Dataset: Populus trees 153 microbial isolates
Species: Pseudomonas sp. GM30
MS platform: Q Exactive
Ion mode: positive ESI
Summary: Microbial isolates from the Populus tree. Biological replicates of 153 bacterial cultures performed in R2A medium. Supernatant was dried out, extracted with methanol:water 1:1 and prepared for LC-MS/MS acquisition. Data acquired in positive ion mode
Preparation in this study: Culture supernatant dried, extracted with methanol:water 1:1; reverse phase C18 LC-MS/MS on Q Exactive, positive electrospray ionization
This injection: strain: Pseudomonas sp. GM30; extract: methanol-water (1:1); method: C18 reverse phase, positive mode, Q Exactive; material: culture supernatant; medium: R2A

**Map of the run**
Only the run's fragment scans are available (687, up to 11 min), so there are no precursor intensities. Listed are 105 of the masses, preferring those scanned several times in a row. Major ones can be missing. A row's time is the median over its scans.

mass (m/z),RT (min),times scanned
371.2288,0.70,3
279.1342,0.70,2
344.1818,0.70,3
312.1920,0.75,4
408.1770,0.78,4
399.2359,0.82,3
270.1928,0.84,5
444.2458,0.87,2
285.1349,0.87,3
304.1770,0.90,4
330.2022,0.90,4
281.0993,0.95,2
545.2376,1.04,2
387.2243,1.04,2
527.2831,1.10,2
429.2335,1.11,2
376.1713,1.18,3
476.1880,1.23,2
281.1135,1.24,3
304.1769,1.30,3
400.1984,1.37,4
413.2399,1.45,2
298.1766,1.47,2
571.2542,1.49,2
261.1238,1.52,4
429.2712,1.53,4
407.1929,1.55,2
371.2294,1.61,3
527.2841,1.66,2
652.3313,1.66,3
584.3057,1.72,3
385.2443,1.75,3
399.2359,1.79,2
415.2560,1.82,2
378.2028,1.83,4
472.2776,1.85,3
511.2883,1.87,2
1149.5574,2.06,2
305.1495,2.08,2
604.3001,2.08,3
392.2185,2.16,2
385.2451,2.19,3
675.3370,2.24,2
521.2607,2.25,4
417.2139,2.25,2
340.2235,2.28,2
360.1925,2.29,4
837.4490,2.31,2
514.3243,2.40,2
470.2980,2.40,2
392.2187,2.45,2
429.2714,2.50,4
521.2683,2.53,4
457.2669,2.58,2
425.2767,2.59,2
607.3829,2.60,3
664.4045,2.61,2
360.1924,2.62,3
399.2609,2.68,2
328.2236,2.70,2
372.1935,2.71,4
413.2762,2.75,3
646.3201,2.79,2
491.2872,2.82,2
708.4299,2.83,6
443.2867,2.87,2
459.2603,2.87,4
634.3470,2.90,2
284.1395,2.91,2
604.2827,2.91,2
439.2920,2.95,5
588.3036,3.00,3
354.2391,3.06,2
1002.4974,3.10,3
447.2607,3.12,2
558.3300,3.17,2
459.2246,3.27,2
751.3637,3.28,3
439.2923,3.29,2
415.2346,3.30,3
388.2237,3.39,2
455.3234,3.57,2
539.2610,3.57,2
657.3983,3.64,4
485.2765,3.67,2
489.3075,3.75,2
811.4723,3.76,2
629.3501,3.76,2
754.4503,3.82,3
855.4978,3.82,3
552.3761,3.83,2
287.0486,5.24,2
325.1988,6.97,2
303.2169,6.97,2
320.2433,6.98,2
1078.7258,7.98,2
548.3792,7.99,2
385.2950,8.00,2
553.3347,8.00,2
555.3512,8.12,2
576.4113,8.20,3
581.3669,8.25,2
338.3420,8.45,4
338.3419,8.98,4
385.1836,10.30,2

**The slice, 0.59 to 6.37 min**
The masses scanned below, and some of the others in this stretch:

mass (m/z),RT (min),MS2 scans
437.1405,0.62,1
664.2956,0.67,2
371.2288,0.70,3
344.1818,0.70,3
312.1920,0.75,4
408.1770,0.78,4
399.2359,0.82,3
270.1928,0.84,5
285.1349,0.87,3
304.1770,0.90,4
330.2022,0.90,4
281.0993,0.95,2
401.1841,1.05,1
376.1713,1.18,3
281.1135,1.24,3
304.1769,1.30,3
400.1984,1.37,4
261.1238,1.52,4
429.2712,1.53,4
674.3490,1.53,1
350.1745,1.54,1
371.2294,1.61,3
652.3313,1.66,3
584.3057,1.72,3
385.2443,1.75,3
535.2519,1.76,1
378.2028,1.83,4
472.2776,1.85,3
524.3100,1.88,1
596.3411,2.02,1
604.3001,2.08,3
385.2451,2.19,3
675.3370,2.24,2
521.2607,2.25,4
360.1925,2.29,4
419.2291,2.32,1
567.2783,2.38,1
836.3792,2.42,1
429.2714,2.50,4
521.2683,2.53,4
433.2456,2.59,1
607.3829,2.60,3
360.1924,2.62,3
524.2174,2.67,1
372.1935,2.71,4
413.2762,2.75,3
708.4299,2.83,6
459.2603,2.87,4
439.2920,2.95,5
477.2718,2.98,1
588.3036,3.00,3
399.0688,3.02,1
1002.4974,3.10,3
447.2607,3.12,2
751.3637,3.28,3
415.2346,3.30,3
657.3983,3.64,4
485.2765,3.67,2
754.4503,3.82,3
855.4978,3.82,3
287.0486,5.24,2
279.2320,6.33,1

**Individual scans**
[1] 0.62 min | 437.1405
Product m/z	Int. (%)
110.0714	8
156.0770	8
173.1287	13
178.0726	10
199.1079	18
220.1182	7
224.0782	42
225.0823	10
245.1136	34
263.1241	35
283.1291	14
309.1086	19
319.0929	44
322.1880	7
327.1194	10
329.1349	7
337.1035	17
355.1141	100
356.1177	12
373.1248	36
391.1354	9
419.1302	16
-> C16H25N2O12+; most likely C16H24N2O12 as [M+H]+. No structure assigned.
Peaks: 173.1287 C8H17N2O2+; 199.1079 C9H15N2O3+; 220.1182 C9H18NO5+; 245.1136 C10H17N2O5+; 263.1241 C10H19N2O6+; 283.1291 C13H19N2O5+; 309.1086 C14H17N2O6+; 319.0929 C15H15N2O6+; 327.1194 C14H19N2O7+; 329.1349 C14H21N2O7+; 337.1035 C15H17N2O7+; 355.1141 C15H19N2O8+; 373.1248 C15H21N2O9+; 391.1354 C15H23N2O10+; 419.1302 C16H23N2O11+
Chance of each structure for C16H24N2O12 [M+H]+: Rhizoferrin, O=C(O)CC(O)(CC(=O)NCCCCNC(=O)CC(O)(CC(=O)O)C(=O)O)C(=O)O 0.27; O=C(CC(O)C(C(=O)O)C(=O)O)NCCCCNC(=O)CC(O)C(C(=O)O)C(=O)O 0.08; something else 0.65

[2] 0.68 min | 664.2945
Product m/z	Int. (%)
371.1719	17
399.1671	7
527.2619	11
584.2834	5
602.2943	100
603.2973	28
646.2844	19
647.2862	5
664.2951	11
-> Level 4: C36H43FN3O6P | [M+H]+.
Peaks: 371.1719 C17H28N2O5P+; 602.2943 C35H42FN3O3P+; 646.2844 C36H42FN3O5P+; 664.2951 C36H44FN3O6P+ precursor

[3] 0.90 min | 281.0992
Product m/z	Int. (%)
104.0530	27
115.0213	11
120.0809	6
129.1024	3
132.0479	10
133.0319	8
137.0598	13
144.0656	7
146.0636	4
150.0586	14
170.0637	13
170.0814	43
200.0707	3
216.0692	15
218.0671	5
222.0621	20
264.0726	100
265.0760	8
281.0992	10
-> C10H21N2O3S2+; most likely C10H20N2O3S2 as [M+H]+. No structure assigned. Class: Carboxylic acids and derivatives.
Peaks: 104.0530 C4H10NS+; 115.0213 C5H7OS+; 120.0809 C8H10N+; 132.0479 C5H10NOS+; 133.0319 C5H9O2S+; 137.0598 C8H9O2+; 144.0656 C6H10NO3+; 146.0636 C6H12NOS+; 150.0586 C5H12NO2S+; 170.0637 C8H12NOS+; 170.0814 C8H12NO3+; 216.0692 C9H14NO3S+; 218.0671 C9H16NOS2+; 222.0621 C8H16NO2S2+; 264.0726 C10H18NO3S2+; 281.0992 C10H21N2O3S2+ precursor

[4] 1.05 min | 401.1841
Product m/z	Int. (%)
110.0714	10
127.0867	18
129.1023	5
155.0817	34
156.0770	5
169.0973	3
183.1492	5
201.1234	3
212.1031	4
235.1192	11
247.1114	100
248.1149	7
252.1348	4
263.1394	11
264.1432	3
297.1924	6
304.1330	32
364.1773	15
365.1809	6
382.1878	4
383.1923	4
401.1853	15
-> C17H29N4O5S+; most likely C17H28N4O5S as [M+H]+. No structure assigned. Class: Polypeptides.
Peaks: 110.0714 C5H8N3+; 127.0867 C6H11N2O+; 155.0817 C7H11N2O2+; 156.0770 C6H10N3O2+; 183.1492 C10H19N2O+; 235.1192 C11H15N4O2+; 247.1114 C10H19N2O3S+; 263.1394 C14H19N2O3+; 297.1924 C14H25N4O3+; 304.1330 C12H22N3O4S+; 401.1853 C17H29N4O5S+ precursor
Chance of each structure for C17H28N4O5S [M+H]+: CSCCC(NC(=O)C1CCCN1C(=O)CNC(=O)C1CCCN1)C(=O)O (in silico) 0.22; something else 0.78

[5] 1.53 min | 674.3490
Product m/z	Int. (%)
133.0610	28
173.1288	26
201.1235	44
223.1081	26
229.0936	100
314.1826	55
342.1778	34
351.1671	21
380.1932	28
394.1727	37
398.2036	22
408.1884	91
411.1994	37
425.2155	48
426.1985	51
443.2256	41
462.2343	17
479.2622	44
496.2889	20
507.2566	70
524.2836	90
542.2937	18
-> Low-mass fragments fit 173.1288 C8H17N2O2+. No formula scored well. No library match.

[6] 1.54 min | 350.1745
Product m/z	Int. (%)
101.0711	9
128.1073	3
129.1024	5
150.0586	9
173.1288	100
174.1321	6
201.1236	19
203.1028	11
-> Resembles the [M+H]+ spectrum of Leu-met (CSCCC(NC(=O)C(N)CC(C)C)C(=O)O, m/z 263.1424); the precursor differs by +C3H5NO2. (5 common, 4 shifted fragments) That gives C14H27N3O5S ([M+H]+). The link is tentative.
Peaks: 150.0586 C5H12NO2S+; 173.1288 C8H17N2O2+; 203.1028 C8H15N2O4+

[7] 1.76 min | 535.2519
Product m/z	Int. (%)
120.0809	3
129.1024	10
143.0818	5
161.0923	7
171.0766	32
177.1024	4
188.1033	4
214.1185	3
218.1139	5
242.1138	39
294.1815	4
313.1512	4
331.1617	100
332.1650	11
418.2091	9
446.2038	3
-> C24H35N6O8+; most likely C24H34N6O8 as [M+H]+. No structure assigned. Class: Carboxylic acids and derivatives.
Peaks: 143.0818 C6H11N2O2+; 161.0923 C6H13N2O3+; 171.0766 C7H11N2O3+; 177.1024 C10H13N2O+; 218.1139 C8H16N3O4+; 242.1138 C10H16N3O4+; 294.1815 C15H24N3O3+; 331.1617 C13H23N4O6+; 418.2091 C20H28N5O5+

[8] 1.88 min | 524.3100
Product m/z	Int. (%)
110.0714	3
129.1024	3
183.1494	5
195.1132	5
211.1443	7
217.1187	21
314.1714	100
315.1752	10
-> C25H42N5O7+; most likely C25H41N5O7 as [M+H]+. No structure assigned. Class: Polypeptides.
Peaks: 183.1494 C10H19N2O+; 195.1132 C10H15N2O2+; 211.1443 C11H19N2O2+; 217.1187 C9H17N2O4+; 314.1714 C14H24N3O5+
Chance of each structure for C25H41N5O7 [M+H]+: CCC(C)C(NC(=O)C1CCCN1)C(=O)N1CCCC1C(=O)N1CCCC1C(=O)NC(C(=O)O)C(C)O (in silico) 0.16; CC(C)CC(NC(=O)C1CCCN1)C(=O)N1CCCC1C(=O)N1CCCC1C(=O)NC(C(=O)O)C(C)O (in silico) 0.08; something else 0.76

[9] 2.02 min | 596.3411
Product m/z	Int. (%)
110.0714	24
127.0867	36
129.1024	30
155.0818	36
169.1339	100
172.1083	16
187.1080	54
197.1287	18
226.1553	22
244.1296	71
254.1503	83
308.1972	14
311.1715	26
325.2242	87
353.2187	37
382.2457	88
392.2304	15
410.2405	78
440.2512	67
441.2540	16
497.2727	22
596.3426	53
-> C27H46N7O8+; most likely C27H45N7O8 as [M+H]+. No structure assigned.
Peaks: 110.0714 C5H8N3+; 127.0867 C6H11N2O+; 155.0818 C7H11N2O2+; 169.1339 C9H17N2O+; 172.1083 C7H14N3O2+; 187.1080 C8H15N2O3+; 197.1287 C10H17N2O2+; 226.1553 C11H20N3O2+; 244.1296 C10H18N3O4+; 254.1503 C12H20N3O3+; 308.1972 C16H26N3O3+; 325.2242 C16H29N4O3+; 382.2457 C18H32N5O4+; 392.2304 C19H30N5O4+; 410.2405 C19H32N5O5+; 440.2512 C20H34N5O6+; 497.2727 C22H37N6O7+; 596.3426 C27H46N7O8+ precursor
Chance of each structure for C27H45N7O8 [M+H]+: CC(NC(=O)C1CCCN1C(=O)CNC(=O)C(NC(=O)C1CCCN1C(=O)CNC(=O)C(N)C(C)C)C(C)C)C(=O)O (in silico) 0.13; something else 0.87

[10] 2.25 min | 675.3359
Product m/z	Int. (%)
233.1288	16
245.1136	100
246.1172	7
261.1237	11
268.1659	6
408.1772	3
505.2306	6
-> C32H47N6O10+; most likely C32H46N6O10 as [M+H]+. No structure assigned.
Peaks: 233.1288 C13H17N2O2+; 245.1136 C10H17N2O5+; 261.1237 C14H17N2O3+; 268.1659 C13H22N3O3+; 505.2306 C24H33N4O8+

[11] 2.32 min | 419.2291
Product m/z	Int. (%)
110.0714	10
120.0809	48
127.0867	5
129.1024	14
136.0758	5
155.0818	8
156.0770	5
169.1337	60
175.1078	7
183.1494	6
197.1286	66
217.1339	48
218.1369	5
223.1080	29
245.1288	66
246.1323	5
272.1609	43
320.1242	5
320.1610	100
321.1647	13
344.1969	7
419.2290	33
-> C21H31N4O5+; most likely C21H30N4O5 as [M+H]+. No structure assigned. Class: Polypeptides.
Peaks: 110.0714 C5H8N3+; 120.0809 C8H10N+; 127.0867 C6H11N2O+; 136.0758 C8H10NO+; 155.0818 C7H11N2O2+; 156.0770 C6H10N3O2+; 169.1337 C9H17N2O+; 175.1078 C7H15N2O3+; 183.1494 C10H19N2O+; 197.1286 C10H17N2O2+; 217.1339 C13H17N2O+; 223.1080 C11H15N2O3+; 245.1288 C14H17N2O2+; 272.1609 C12H22N3O4+; 320.1242 C15H18N3O5+; 320.1610 C16H22N3O4+; 344.1969 C19H26N3O3+; 419.2290 C21H31N4O5+ precursor

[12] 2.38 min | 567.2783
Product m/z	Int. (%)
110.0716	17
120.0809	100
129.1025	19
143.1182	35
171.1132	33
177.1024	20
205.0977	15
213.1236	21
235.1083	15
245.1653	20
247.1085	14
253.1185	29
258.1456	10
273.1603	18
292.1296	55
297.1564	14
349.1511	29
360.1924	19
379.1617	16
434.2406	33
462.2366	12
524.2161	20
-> Low-mass fragments fit 171.1132 C8H15N2O2+, 143.1182 C7H15N2O+, 120.0809 C8H10N+, 110.0716 C5H8N3+. No formula scored well. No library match.

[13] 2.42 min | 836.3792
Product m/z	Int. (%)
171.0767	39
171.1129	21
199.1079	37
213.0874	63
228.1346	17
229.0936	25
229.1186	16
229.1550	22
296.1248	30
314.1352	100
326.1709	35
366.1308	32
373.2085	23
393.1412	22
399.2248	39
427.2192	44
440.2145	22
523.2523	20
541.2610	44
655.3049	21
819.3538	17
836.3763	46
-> Losses from the precursor: NH3 to 819.3538. Low-mass fragments fit 171.1129 C8H15N2O2+, 171.0767 C7H11N2O3+. No formula scored well. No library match.

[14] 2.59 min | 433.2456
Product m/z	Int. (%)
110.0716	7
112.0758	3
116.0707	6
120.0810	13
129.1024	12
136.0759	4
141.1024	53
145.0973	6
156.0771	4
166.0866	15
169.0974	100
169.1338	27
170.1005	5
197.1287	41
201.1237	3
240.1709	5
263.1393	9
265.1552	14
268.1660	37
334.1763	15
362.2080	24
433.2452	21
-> C22H33N4O5+; most likely C22H32N4O5 as [M+H]+. No structure assigned. Class: Polypeptides.
Peaks: 110.0716 C5H8N3+; 116.0707 C5H10NO2+; 120.0810 C8H10N+; 136.0759 C8H10NO+; 141.1024 C7H13N2O+; 145.0973 C6H13N2O2+; 166.0866 C9H12NO2+; 169.0974 C8H13N2O2+; 169.1338 C9H17N2O+; 197.1287 C10H17N2O2+; 240.1709 C12H22N3O2+; 263.1393 C14H19N2O3+; 265.1552 C14H21N2O3+; 268.1660 C13H22N3O3+; 334.1763 C17H24N3O4+; 362.2080 C19H28N3O4+; 433.2452 C22H33N4O5+ precursor

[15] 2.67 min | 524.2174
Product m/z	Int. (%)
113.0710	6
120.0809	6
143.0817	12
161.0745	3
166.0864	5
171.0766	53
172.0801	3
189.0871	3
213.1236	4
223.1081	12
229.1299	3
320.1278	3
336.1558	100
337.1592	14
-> C23H34N5O7S+; most likely C23H33N5O7S as [M+H]+. No structure assigned. Class: Carboxylic acids and derivatives.
Peaks: 113.0710 C5H9N2O+; 120.0809 C8H10N+; 143.0817 C6H11N2O2+; 166.0864 C9H12NO2+; 171.0766 C7H11N2O3+; 223.1081 C11H15N2O3+; 336.1558 C16H22N3O5+
Chance of each structure for C23H33N5O7S [M+H]+: CSCCC(NC(=O)CN)C(=O)N1CC(O)CC1C(=O)NCC(=O)NC(Cc1ccccc1)C(=O)O (in silico) 0.17; something else 0.83

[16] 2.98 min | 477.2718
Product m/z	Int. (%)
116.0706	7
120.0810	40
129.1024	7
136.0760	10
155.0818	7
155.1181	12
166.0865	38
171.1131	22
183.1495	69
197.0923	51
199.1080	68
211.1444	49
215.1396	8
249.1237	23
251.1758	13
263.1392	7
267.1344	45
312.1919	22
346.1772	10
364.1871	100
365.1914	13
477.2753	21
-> C24H37N4O6+; most likely C24H36N4O6 as [M+H]+. No structure assigned. Class: Polypeptides.
Peaks: 116.0706 C5H10NO2+; 120.0810 C8H10N+; 136.0760 C8H10NO+; 155.0818 C7H11N2O2+; 155.1181 C8H15N2O+; 166.0865 C9H12NO2+; 171.1131 C8H15N2O2+; 183.1495 C10H19N2O+; 197.0923 C9H13N2O3+; 199.1080 C9H15N2O3+; 211.1444 C11H19N2O2+; 215.1396 C10H19N2O3+; 249.1237 C13H17N2O3+; 251.1758 C14H23N2O2+; 263.1392 C14H19N2O3+; 267.1344 C13H19N2O4+; 312.1919 C15H26N3O4+; 346.1772 C18H24N3O4+; 364.1871 C18H26N3O5+; 477.2753 C24H37N4O6+ precursor

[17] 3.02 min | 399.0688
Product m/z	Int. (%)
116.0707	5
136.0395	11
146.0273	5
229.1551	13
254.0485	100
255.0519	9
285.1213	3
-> Tentative composition C18H16NaO9+. This ion alone may not settle the call. Much of the strong signal is not assigned to this ion.

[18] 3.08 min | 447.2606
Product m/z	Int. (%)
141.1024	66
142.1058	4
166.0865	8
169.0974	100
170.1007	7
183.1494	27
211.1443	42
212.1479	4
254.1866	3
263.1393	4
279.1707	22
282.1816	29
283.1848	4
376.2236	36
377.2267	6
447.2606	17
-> C23H35N4O5+; most likely C23H34N4O5 as [M+H]+. No structure assigned. Class: Polypeptides.
Peaks: 141.1024 C7H13N2O+; 166.0865 C9H12NO2+; 169.0974 C8H13N2O2+; 183.1494 C10H19N2O+; 211.1443 C11H19N2O2+; 279.1707 C15H23N2O3+; 282.1816 C14H24N3O3+; 376.2236 C20H30N3O4+; 447.2606 C23H35N4O5+ precursor
Chance of each structure for C23H34N4O5 [M+H]+: CC(C)CC(NC(=O)C1CCCN1C(=O)C(C)N)C(=O)NC(Cc1ccccc1)C(=O)O (in silico) 0.07; CCC(C)C(NC(=O)C1CCCN1C(=O)C(C)N)C(=O)NC(Cc1ccccc1)C(=O)O (in silico) 0.03; something else 0.90

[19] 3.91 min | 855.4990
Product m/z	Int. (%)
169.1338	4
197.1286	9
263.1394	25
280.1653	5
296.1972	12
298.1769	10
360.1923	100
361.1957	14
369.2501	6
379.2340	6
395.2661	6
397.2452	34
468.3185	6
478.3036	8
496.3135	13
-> Tentatively CC(C)C(NC(=O)C(NC(=O)C1CCCN1C(=O)C(N)C(C)O)C(C)C)C(=O)NC(C(=O)N1CCCC1C(=O)N1CCCC1C(=O)NC(Cc1ccccc1)C(=O)O)C(C)C or a related isomer (C43H66N8O10, [M+H]+). Class: Polypeptides.
Peaks: 169.1338 C9H17N2O+; 197.1286 C10H17N2O2+; 263.1394 C14H19N2O3+; 280.1653 C14H22N3O3+; 296.1972 C15H26N3O3+; 478.3036 C24H40N5O5+

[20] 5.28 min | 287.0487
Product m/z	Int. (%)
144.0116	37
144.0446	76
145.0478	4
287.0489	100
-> C14H11N2O3S+; most likely C14H10N2O3S as [M+H]+. No structure assigned. Class: Indoles and derivatives.
Peaks: 144.0116 C5H6NO2S+; 144.0446 C9H6NO+; 287.0489 C14H11N2O3S+ precursor
Chance of each structure for C14H10N2O3S [M+H]+: methyl 2-(1H-indole-3-carbonyl)-1,3-thiazole-4-carboxylate, COC(=O)c1csc(C(=O)c2c[nH]c3ccccc23)n1 0.07; Cc1sc(C(=O)c2c[nH]c3ccccc23)nc1C(=O)O 0.05; O=C(O)c1csc(CC(=O)c2c[nH]c3ccccc23)n1 (in silico) 0.05; O=C(O)Cc1csc(C(=O)c2c[nH]c3ccccc23)n1 (in silico) 0.03; something else 0.80

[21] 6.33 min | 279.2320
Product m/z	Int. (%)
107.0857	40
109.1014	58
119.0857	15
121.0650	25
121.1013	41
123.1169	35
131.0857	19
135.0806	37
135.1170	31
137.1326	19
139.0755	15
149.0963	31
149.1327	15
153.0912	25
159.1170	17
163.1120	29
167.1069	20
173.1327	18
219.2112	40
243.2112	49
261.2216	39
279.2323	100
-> Ion formula C18H31O2+; adduct and structure open.
Peaks: 107.0857 C8H11+; 109.1014 C8H13+; 119.0857 C9H11+; 121.0650 C8H9O+; 121.1013 C9H13+; 123.1169 C9H15+; 131.0857 C10H11+; 135.0806 C9H11O+; 135.1170 C10H15+; 137.1326 C10H17+; 139.0755 C8H11O2+; 149.0963 C10H13O+; 149.1327 C11H17+; 153.0912 C9H13O2+; 163.1120 C11H15O+; 167.1069 C10H15O2+; 219.2112 C16H27+; 243.2112 C18H27+; 261.2216 C18H29O+; 279.2323 C18H31O2+ precursor

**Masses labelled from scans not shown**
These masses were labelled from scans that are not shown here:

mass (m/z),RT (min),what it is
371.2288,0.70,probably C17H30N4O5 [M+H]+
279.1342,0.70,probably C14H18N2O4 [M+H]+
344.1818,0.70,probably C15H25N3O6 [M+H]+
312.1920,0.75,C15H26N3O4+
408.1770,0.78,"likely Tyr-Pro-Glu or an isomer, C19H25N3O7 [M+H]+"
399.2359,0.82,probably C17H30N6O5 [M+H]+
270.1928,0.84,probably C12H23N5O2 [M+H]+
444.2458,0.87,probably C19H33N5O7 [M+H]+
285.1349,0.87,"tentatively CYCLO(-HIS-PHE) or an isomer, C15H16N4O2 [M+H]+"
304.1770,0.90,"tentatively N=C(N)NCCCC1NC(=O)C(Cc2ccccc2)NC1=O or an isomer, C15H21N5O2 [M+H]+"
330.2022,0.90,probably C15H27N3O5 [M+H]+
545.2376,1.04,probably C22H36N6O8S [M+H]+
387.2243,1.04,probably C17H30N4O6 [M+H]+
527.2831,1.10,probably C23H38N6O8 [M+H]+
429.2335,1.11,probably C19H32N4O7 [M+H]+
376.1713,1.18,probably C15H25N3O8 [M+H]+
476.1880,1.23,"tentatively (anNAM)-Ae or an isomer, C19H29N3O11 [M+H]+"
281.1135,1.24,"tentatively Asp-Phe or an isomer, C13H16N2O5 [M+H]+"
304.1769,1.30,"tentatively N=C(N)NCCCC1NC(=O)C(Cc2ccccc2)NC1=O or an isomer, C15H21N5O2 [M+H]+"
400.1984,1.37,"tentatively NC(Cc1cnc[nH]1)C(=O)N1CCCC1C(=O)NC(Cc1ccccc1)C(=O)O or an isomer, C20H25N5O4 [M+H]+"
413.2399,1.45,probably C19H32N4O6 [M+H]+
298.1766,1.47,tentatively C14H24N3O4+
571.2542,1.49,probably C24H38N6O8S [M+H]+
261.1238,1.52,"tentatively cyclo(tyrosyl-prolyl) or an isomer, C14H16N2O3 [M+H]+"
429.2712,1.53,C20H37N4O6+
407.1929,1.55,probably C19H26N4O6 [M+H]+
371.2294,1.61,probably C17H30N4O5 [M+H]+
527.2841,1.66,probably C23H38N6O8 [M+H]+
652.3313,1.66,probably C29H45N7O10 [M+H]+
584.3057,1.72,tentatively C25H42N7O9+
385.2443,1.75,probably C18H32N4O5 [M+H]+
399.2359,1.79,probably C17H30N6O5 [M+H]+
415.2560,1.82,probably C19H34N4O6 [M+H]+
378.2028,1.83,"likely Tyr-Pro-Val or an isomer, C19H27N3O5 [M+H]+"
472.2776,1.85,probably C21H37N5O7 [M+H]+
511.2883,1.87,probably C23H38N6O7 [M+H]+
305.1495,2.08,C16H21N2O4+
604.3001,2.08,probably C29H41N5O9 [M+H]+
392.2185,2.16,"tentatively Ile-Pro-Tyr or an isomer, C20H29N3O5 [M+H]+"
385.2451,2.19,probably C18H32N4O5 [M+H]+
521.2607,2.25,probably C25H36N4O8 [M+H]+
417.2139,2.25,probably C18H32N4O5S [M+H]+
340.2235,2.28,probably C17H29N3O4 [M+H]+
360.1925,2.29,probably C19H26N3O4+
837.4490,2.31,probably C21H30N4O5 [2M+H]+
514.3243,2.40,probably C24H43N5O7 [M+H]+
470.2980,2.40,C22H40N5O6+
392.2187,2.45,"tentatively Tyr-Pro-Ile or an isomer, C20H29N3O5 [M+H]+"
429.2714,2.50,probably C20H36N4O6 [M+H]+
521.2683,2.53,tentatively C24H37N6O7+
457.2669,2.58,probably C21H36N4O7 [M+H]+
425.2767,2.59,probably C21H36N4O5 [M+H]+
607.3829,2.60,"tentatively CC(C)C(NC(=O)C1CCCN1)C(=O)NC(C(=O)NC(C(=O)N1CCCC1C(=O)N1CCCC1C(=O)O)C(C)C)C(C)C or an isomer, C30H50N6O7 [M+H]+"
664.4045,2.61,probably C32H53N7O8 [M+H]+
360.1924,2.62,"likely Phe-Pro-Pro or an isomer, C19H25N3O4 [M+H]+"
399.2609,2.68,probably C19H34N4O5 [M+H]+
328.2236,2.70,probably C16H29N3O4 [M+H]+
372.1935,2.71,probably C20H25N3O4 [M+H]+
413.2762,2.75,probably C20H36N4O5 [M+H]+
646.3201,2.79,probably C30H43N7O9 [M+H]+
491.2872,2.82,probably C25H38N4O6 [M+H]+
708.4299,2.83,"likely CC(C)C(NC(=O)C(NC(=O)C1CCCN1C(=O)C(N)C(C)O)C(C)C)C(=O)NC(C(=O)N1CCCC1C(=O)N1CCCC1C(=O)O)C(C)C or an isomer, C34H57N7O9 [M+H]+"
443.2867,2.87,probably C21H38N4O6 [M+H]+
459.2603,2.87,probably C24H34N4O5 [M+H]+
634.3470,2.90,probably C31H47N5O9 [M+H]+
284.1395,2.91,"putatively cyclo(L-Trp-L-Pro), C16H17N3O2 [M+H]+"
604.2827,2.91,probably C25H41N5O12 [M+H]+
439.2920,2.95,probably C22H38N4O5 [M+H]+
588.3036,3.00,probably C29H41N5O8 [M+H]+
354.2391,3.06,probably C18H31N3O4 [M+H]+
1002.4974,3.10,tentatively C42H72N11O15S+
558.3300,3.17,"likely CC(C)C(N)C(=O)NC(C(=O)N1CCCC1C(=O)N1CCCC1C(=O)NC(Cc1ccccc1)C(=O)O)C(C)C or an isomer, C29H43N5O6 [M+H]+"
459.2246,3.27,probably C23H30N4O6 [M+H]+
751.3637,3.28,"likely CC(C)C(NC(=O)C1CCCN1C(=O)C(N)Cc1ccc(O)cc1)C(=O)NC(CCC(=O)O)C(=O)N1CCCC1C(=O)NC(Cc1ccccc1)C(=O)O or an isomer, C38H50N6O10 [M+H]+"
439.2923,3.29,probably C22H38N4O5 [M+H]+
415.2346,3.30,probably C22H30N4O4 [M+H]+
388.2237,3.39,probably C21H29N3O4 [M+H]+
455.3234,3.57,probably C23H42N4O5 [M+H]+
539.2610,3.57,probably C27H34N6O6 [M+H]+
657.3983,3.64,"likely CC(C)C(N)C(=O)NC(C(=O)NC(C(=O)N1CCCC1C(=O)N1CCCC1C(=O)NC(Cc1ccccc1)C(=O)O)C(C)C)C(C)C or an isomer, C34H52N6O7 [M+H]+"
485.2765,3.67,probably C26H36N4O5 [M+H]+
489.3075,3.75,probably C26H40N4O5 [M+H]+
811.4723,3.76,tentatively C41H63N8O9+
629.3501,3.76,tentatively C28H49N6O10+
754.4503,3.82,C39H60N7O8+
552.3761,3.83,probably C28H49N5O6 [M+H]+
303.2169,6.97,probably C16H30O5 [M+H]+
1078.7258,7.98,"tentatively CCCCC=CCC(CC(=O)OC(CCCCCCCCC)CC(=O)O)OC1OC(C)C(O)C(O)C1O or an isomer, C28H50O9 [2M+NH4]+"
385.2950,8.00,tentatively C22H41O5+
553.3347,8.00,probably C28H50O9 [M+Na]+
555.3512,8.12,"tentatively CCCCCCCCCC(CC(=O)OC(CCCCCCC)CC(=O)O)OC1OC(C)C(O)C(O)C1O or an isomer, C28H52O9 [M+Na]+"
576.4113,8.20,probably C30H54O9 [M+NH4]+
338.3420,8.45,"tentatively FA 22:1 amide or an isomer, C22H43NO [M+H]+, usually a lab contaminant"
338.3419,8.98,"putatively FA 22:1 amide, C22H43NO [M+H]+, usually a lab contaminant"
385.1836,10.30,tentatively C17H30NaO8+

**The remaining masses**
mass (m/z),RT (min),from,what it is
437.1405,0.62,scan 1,probably C16H24N2O12 [M+H]+
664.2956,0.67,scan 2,probably C36H43FN3O6P [M+H]+
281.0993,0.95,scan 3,probably C10H20N2O3S2 [M+H]+
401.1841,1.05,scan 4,probably C17H28N4O5S [M+H]+
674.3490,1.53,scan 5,unassigned
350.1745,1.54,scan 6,probably C14H27N3O5S [M+H]+
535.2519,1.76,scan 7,probably C24H34N6O8 [M+H]+
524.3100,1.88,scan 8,probably C25H41N5O7 [M+H]+
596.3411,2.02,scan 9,probably C27H45N7O8 [M+H]+
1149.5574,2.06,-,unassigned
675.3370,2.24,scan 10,probably C32H46N6O10 [M+H]+
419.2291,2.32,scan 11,probably C21H30N4O5 [M+H]+
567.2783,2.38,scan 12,unassigned
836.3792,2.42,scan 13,unassigned
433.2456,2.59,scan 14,probably C22H32N4O5 [M+H]+
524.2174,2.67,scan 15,probably C23H33N5O7S [M+H]+
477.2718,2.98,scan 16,probably C24H36N4O6 [M+H]+
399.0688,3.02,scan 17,tentatively C18H16NaO9+ (the spectrum may be mixed)
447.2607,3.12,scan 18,probably C23H34N4O5 [M+H]+
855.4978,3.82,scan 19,"tentatively CC(C)C(NC(=O)C(NC(=O)C1CCCN1C(=O)C(N)C(C)O)C(C)C)C(=O)NC(C(=O)N1CCCC1C(=O)N1CCCC1C(=O)NC(Cc1ccccc1)C(=O)O)C(C)C or an isomer, C43H66N8O10 [M+H]+"
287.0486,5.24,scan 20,probably C14H10N2O3S [M+H]+
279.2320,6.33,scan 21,C18H31O2+
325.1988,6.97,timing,probably [M+Na]+ of the molecule that gives 303.2169 (C16H30O5)
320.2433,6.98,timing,probably [M+NH4]+ of the molecule that gives 303.2169 (C16H30O5)
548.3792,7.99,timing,probably [M+NH4]+ of the molecule that gives 1078.7258 (C28H50O9)
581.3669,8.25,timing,probably [M+Na]+ of the molecule that gives 576.4113 (C30H54O9)

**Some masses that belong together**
- At 6.97 min, 3 masses probably come from one molecule, C16H30O5: 303.2169 [M+H]+, 325.1988 [M+Na]+ and 320.2433 [M+NH4]+.
- At 7.98 min, 2 masses probably come from one molecule, tentatively CCCCC=CCC(CC(=O)OC(CCCCCCCCC)CC(=O)O)OC1OC(C)C(O)C(O)C1O or an isomer (C28H50O9): 1078.7258 [2M+NH4]+ and 548.3792 [M+NH4]+.
- At 8.20 min, 2 masses probably come from one molecule, C30H54O9: 576.4113 [M+NH4]+ and 581.3669 [M+Na]+.